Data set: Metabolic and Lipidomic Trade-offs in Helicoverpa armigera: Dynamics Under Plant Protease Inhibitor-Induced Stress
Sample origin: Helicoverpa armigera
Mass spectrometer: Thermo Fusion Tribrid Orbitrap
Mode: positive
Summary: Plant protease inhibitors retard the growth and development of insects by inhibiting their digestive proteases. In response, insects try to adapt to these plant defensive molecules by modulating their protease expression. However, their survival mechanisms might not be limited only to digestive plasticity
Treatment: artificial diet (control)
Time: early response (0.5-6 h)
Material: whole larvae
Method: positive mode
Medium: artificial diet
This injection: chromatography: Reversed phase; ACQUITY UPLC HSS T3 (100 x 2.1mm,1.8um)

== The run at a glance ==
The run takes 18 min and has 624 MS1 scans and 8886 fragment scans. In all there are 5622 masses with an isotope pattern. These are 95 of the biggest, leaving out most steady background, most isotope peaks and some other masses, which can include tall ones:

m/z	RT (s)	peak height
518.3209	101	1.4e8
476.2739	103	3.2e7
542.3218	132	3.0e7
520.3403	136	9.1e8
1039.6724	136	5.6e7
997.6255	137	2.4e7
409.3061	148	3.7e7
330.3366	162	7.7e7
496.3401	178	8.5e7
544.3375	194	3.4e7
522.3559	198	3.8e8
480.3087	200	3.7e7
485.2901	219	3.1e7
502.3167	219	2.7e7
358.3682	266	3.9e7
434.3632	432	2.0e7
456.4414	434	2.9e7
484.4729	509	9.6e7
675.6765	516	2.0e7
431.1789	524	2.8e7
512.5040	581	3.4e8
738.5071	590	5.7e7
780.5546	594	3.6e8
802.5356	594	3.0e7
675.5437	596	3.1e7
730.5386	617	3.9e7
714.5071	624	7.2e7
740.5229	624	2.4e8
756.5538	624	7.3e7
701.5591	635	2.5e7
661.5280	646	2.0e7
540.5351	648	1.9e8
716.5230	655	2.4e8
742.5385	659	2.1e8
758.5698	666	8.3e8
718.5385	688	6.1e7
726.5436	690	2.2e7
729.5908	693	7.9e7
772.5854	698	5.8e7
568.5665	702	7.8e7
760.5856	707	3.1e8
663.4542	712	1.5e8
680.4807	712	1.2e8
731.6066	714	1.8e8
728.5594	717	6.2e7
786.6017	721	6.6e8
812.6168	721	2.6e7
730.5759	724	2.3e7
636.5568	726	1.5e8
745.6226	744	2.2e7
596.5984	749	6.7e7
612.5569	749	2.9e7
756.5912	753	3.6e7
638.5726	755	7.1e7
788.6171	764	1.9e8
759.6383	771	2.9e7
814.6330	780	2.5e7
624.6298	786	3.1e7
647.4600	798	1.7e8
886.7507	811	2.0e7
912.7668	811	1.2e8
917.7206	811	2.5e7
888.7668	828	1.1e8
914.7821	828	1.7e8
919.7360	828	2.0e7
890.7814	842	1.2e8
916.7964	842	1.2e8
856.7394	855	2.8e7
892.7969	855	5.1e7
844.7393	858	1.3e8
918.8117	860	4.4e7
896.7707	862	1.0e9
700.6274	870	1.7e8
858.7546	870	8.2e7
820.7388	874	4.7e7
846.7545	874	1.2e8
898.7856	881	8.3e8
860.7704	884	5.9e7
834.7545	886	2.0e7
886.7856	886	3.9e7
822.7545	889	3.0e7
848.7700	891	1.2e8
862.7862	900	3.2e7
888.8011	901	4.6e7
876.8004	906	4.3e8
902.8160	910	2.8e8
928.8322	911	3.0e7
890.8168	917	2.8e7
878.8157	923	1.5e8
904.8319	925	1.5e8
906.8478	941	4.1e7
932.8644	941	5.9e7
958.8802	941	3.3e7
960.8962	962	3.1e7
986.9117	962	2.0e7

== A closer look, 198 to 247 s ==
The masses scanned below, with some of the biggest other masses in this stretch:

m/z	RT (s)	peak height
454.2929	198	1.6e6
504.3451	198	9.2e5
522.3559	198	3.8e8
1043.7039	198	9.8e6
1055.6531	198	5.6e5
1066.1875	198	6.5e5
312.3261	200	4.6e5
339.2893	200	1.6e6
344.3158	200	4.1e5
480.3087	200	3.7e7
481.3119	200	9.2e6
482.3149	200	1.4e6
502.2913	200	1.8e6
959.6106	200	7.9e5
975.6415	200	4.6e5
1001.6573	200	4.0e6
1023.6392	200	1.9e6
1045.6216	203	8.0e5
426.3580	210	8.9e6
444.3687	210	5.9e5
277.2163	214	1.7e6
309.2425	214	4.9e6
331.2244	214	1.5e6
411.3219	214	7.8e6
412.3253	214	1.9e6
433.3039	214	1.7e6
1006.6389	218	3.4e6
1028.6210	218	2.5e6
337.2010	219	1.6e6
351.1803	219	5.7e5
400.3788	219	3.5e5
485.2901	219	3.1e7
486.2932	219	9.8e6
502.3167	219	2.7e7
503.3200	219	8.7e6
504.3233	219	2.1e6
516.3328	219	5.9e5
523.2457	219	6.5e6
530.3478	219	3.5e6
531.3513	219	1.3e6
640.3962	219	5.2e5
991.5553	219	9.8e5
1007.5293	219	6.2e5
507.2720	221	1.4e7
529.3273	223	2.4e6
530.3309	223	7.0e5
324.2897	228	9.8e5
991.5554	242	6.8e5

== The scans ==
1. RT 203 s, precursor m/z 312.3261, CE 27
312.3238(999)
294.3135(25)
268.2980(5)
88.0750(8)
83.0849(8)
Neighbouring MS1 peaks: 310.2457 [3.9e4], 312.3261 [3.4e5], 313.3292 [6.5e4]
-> The ion is C20H42NO+. (p = 0.99).
Peak formulas, by exact mass: 83.0849: C6H11+ | 88.0750: C4H10NO+ | 268.2980: C18H38N+ loss of C2H4O | 294.3135: C20H40N+ loss of H2O | 312.3238: C20H42NO+ (precursor)

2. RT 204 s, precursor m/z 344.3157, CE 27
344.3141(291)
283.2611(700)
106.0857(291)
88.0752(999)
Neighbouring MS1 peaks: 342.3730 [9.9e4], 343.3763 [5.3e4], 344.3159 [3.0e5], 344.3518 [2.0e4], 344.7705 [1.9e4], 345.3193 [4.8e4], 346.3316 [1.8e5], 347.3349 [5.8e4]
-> The ion is C20H42NO3+. (p = 1.00). Likely class: Fatty Acyls.
Peak formulas, by exact mass: 88.0752: C4H10NO+ | 106.0857: C4H12NO2+ | 283.2611: C18H35O2+ loss of C2H7NO | 344.3141: C20H42NO3+ (precursor)

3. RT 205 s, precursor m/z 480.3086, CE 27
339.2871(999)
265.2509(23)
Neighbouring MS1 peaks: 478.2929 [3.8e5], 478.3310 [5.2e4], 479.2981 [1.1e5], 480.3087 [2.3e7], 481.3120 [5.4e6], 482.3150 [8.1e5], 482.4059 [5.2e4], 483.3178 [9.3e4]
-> lysophosphatidylethanolamine; LPE 18:1; C23H46NO7P; [M+H]+.
Peak formulas, by exact mass: 339.2871: C21H39O3+

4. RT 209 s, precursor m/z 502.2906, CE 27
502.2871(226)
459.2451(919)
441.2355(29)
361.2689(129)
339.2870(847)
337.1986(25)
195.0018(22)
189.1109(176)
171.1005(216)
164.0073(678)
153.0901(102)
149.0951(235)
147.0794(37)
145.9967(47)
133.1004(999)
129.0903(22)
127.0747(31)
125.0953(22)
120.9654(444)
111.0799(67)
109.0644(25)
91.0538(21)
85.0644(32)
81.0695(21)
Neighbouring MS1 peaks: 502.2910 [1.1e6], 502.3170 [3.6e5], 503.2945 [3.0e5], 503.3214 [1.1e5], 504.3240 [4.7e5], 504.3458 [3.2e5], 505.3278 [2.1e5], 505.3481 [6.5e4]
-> Appears at about the same time as scan 3, and the two masses fit one molecule, C23H46NO7P, as [M+H]+ there and [M+Na]+ here. The ion is then C23H46NNaO7P+.
Peak formulas, by exact mass: 111.0799: C7H11O+ | 133.1004: C10H13+ | 145.9967: C2H6NNaO3P+ | 149.0951: C10H13O+ | 153.0901: C9H13O2+ | 164.0073: C2H8NNaO4P+ | 171.1005: C9H15O3+ | 189.1109: C9H17O4+ | 339.2870: C21H39O3+ | 361.2689: C21H38NaO3+ | 459.2451: C21H41NaO7P+ loss of C2H5N | 502.2871: C23H46NNaO7P+ (precursor)

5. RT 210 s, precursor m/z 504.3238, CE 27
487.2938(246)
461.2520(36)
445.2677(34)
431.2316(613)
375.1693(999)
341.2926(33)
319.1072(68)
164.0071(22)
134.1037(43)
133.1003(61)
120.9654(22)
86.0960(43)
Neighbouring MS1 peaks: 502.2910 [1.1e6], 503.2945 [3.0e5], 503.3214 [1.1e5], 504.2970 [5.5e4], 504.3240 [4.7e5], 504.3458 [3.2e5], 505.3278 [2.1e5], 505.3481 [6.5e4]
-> Tentative composition C29H44NO6+. The selected precursor is its M+2 isotope peak.

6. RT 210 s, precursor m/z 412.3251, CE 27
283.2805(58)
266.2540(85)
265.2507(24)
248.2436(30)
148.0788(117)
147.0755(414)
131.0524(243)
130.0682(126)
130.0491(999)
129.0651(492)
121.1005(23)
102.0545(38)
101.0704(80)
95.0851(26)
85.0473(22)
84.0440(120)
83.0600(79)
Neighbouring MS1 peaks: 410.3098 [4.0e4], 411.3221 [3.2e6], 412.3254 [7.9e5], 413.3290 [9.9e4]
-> Likely formula C23H42N2O4 ([M+H]+, ion C23H43N2O4+). (p = 0.92) Likely class: Carboxylic acids and derivatives. The selected precursor is its M+1 isotope peak.

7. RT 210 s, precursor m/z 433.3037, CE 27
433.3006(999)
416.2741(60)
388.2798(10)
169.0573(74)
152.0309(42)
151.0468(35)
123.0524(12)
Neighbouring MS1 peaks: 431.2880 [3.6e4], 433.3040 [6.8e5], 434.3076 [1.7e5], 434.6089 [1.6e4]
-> Probably FA 18:1 amide of glutamine, C23H42N2O4, as [M+Na]+. (p = 0.75).
Peak formulas, by exact mass: 123.0524: C4H8N2NaO+ | 151.0468: C5H8N2NaO2+ | 152.0309: C5H7NNaO3+ | 169.0573: C5H10N2NaO3+ | 388.2798: C22H39NNaO3+ loss of CH3NO | 416.2741: C23H39NNaO4+ loss of NH3 | 433.3006: C23H42N2NaO4+ (precursor)

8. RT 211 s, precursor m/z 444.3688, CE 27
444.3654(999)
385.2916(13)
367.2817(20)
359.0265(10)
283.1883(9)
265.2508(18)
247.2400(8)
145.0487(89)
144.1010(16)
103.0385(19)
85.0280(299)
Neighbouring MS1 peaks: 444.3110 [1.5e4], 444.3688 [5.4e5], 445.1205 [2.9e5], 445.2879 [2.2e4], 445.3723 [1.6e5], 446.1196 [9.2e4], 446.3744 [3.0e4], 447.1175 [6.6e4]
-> Fragments are those of a acylcarnitine. Mass fits CAR 18:0;O, C25H49NO5, as [M+H]+.
Peak formulas, by exact mass: 85.0280: C4H5O2+ | 103.0385: C4H7O3+ | 144.1010: C7H14NO2+ | 145.0487: C6H9O4+ | 265.2508: C18H33O+ | 367.2817: C22H39O4+ | 385.2916: C22H41O5+ loss of C3H9N | 444.3654: C25H50NO5+ (precursor)

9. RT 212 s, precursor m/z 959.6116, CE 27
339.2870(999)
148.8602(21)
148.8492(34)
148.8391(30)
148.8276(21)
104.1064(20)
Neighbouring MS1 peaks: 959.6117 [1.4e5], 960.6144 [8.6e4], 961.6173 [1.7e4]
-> Comes out with scan 3, and the two masses fit one molecule, C23H46NO7P, as [M+H]+ there and [2M+H]+ here. Probably LPE 18:1, C23H46NO7P, as [2M+H]+. Another ion of the same compound would help confirm this. (p = 0.81).
Peak formulas, by exact mass: 339.2870: C21H39O3+

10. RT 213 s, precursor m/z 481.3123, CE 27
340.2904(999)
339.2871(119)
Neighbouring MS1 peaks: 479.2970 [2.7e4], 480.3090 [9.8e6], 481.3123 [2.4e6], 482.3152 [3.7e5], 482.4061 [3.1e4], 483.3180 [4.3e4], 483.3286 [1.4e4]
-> The ion is C23H47NO7P+. The selected precursor is its M+1 isotope peak.

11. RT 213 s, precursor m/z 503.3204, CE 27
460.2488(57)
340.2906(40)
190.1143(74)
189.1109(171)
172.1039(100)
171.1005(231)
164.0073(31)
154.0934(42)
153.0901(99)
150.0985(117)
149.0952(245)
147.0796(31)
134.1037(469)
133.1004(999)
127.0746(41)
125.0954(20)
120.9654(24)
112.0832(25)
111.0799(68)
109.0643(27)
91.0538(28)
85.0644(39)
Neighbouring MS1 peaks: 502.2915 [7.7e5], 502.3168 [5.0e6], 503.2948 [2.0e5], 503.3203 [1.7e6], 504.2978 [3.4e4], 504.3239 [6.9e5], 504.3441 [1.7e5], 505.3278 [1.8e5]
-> Likely CCCc1ccc(C2OC(C(O)CO)C3OC(c4ccc(CCC)cc4)OC(CCC)C3O2)cc1 (C29H40O6, [M+NH4]+). (p = 0.75) Likely class: Benzene and substituted derivatives. The selected precursor is its M+1 isotope peak.

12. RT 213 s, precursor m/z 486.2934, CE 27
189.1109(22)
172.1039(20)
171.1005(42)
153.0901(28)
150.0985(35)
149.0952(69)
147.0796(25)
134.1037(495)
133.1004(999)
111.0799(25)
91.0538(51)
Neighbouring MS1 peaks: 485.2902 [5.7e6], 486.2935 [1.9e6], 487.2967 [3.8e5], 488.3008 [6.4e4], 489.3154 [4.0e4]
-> Tentatively CCCc1ccc(C2OC(C(O)CO)C3OC(c4ccc(CCC)cc4)OC(CCC)C3O2)cc1 (C29H40O6, [M+H]+). (p = 0.69) Likely class: Benzene and substituted derivatives. The selected precursor is its M+1 isotope peak.

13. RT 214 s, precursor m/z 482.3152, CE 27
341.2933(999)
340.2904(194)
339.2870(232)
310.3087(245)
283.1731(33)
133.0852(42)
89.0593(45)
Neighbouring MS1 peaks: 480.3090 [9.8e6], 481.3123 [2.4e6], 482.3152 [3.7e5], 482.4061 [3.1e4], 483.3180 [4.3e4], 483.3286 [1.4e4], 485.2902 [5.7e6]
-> Tentative composition C23H47NO7P+. The selected precursor is its M+2 isotope peak.

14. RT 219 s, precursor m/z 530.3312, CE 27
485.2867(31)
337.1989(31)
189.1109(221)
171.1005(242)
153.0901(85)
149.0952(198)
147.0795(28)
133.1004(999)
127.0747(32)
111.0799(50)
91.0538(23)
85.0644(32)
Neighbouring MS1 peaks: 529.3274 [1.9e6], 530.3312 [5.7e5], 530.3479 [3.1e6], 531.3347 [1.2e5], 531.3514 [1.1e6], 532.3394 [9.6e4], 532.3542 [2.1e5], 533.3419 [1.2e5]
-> Formula candidates: C27H48NO9+, score 0.54. Under C27H48NO9+: assigned ions: 189.1109 C9H17O4+, 171.1005 C9H15O3+, 153.0901 C9H13O2+, 149.0952 C10H13O+, 133.1004 C10H13+, 111.0799 C7H11O+. The spectrum may be mixed.

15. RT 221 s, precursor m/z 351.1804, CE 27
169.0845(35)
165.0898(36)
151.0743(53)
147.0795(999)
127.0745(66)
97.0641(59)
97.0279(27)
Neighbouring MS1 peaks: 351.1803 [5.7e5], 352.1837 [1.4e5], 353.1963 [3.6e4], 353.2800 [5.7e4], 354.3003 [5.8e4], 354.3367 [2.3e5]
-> The ion is C19H27O6+. (p = 0.99).
Peak formulas, by exact mass: 97.0641: C6H9O+ | 127.0745: C7H11O2+ | 147.0795: C10H11O+ | 151.0743: C9H11O2+

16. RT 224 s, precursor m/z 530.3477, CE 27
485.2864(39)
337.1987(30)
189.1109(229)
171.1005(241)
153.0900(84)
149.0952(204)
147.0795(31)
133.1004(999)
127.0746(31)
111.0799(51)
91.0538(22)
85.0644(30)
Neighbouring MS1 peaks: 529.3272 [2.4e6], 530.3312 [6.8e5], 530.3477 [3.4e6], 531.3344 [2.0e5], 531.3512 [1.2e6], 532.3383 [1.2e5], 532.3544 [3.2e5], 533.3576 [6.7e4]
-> The ion is C31H48NO6+. (p = 0.97). Likely class: Benzene and substituted derivatives.
Peak formulas, by exact mass: 111.0799: C7H11O+ | 133.1004: C10H13+ | 149.0952: C10H13O+ | 153.0900: C9H13O2+ | 171.1005: C9H15O3+ | 189.1109: C9H17O4+

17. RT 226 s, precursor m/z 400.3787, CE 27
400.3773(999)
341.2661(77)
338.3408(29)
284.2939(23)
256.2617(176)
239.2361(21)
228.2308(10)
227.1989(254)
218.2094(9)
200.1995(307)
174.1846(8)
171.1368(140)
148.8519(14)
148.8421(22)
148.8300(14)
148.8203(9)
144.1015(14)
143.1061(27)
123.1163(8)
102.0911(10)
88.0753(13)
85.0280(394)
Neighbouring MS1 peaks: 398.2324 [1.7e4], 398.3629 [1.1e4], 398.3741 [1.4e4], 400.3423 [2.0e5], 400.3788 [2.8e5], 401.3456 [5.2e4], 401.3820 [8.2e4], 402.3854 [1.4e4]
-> The ion is C24H50NO3+. (p = 0.96).
Structure candidates for C24H50NO3 [M]+, most likely first: CCCCCCCCCCCCCCCCCOC(CC(=O)O)C[N+](C)(C)C (in silico): 7% | CCCCCCCCCCCCCCCCCOC(=O)CC(O)C[N+](C)(C)C (in silico): 6% | something else: 87%
Peak formulas, by exact mass: 85.0280: C4H5O2+ | 143.1061: C8H15O2+ | 171.1368: C10H19O2+ | 200.1995: C12H26NO+ | 227.1989: C14H27O2+ | 239.2361: C16H31O+ | 256.2617: C16H34NO+ | 284.2939: C18H38NO+ | 338.3408: C22H44NO+ loss of C2H6O2 | 400.3773: C24H50NO3+ (precursor)

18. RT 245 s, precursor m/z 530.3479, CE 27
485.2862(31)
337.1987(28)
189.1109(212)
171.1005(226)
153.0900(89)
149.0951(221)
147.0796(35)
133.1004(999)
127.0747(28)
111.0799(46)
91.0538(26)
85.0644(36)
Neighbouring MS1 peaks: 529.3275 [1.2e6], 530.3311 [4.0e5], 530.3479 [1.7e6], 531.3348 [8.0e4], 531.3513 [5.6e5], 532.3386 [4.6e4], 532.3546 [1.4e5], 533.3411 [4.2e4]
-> The ion is C31H48NO6+. (p = 0.97). Likely class: Benzene and substituted derivatives.
Peak formulas, by exact mass: 111.0799: C7H11O+ | 133.1004: C10H13+ | 149.0951: C10H13O+ | 153.0900: C9H13O2+ | 171.1005: C9H15O3+ | 189.1109: C9H17O4+

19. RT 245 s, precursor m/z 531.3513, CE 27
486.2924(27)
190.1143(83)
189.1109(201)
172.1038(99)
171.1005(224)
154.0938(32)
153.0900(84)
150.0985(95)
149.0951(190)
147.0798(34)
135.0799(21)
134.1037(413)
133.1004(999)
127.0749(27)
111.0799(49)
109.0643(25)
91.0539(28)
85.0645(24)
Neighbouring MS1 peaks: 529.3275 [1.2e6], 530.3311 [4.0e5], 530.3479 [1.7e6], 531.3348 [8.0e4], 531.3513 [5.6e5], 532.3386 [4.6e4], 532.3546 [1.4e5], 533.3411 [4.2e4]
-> Likely formula C31H44O6 ([M+NH4]+, ion C31H48NO6+). (p = 0.84) Likely class: Benzene and substituted derivatives. The selected precursor is its M+1 isotope peak.

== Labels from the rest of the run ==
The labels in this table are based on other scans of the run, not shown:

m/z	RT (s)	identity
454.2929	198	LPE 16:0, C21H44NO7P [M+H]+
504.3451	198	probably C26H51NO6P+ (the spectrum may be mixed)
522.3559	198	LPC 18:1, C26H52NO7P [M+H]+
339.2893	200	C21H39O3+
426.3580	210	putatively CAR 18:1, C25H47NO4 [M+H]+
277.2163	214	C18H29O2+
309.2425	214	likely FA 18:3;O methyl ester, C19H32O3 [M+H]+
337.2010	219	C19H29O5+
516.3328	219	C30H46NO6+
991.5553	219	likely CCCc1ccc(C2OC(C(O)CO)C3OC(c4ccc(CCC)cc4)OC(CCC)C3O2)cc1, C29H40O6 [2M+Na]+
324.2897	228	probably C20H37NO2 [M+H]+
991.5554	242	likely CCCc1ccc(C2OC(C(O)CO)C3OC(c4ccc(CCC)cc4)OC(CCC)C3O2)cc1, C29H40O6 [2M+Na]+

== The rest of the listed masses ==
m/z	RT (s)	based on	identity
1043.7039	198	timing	probably [2M+H]+ of the molecule that gives 522.3559 (LPC 18:1)
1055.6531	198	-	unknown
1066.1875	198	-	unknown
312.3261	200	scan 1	C20H42NO+
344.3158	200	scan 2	C20H42NO3+
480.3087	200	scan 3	LPE 18:1, C23H46NO7P [M+H]+
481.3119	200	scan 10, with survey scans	probably an isotope peak of 480.3087
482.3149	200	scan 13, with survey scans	probably an isotope peak of 480.3087
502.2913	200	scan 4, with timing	probably [M+Na]+ of the molecule that gives 480.3087 (LPE 18:1)
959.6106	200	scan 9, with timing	probably [2M+H]+ of the molecule that gives 480.3087 (LPE 18:1)
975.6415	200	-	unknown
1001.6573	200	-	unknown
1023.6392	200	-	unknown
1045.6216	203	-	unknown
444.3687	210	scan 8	CAR 18:0;O, C25H49NO5 [M+H]+
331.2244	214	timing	probably [M+Na]+ of the molecule that gives 309.2425 (likely FA 18:3;O methyl ester)
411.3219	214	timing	probably [M+H]+ of the molecule that gives 433.3039 (likely FA 18:1 amide of glutamine)
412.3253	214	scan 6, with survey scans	probably an isotope peak of 411.3219
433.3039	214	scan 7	likely FA 18:1 amide of glutamine, C23H42N2O4 [M+Na]+
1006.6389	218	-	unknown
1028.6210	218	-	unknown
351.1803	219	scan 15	C19H27O6+
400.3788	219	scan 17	C24H50NO3+
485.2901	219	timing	probably [M+H]+ of the molecule that gives 991.5553 (C29H40O6)
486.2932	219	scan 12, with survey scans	probably an isotope peak of 485.2901
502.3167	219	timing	probably [M+NH4]+ of the molecule that gives 991.5553 (C29H40O6)
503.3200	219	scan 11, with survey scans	probably an isotope peak of 502.3167
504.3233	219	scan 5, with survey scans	probably an isotope peak of 502.3167
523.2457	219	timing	probably [M+K]+ of the molecule that gives 991.5553 (C29H40O6)
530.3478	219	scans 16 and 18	C31H48NO6+
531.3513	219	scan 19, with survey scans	probably an isotope peak of 530.3478
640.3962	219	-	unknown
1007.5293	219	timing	probably [2M+K]+ of the molecule that gives 991.5553 (C29H40O6)
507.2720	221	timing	probably [M+Na]+ of the molecule that gives 991.5553 (C29H40O6)
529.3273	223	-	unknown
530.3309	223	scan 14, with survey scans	probably an isotope peak of 529.3273

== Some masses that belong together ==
- At 198 s, 2 masses probably come from one molecule, LPC 18:1 (C26H52NO7P): 522.3559 [M+H]+ and 1043.7039 [2M+H]+.
- At 200 s, 3 masses probably come from one molecule, LPE 18:1 (C23H46NO7P): 480.3087 [M+H]+, 502.2913 [M+Na]+ and 959.6106 [2M+H]+.
- At 214 s, 2 masses probably come from one molecule, likely FA 18:1 amide of glutamine (C23H42N2O4): 433.3039 [M+Na]+ and 411.3219 [M+H]+.
- At 214 s, 2 masses probably come from one molecule, likely FA 18:3;O methyl ester (C19H32O3): 309.2425 [M+H]+ and 331.2244 [M+Na]+.
- At 219 s, 6 masses probably come from one molecule, likely CCCc1ccc(C2OC(C(O)CO)C3OC(c4ccc(CCC)cc4)OC(CCC)C3O2)cc1 (C29H40O6): 991.5553 [2M+Na]+, 485.2901 [M+H]+, 507.2720 [M+Na]+, 502.3167 [M+NH4]+, 523.2457 [M+K]+ and 1007.5293 [2M+K]+.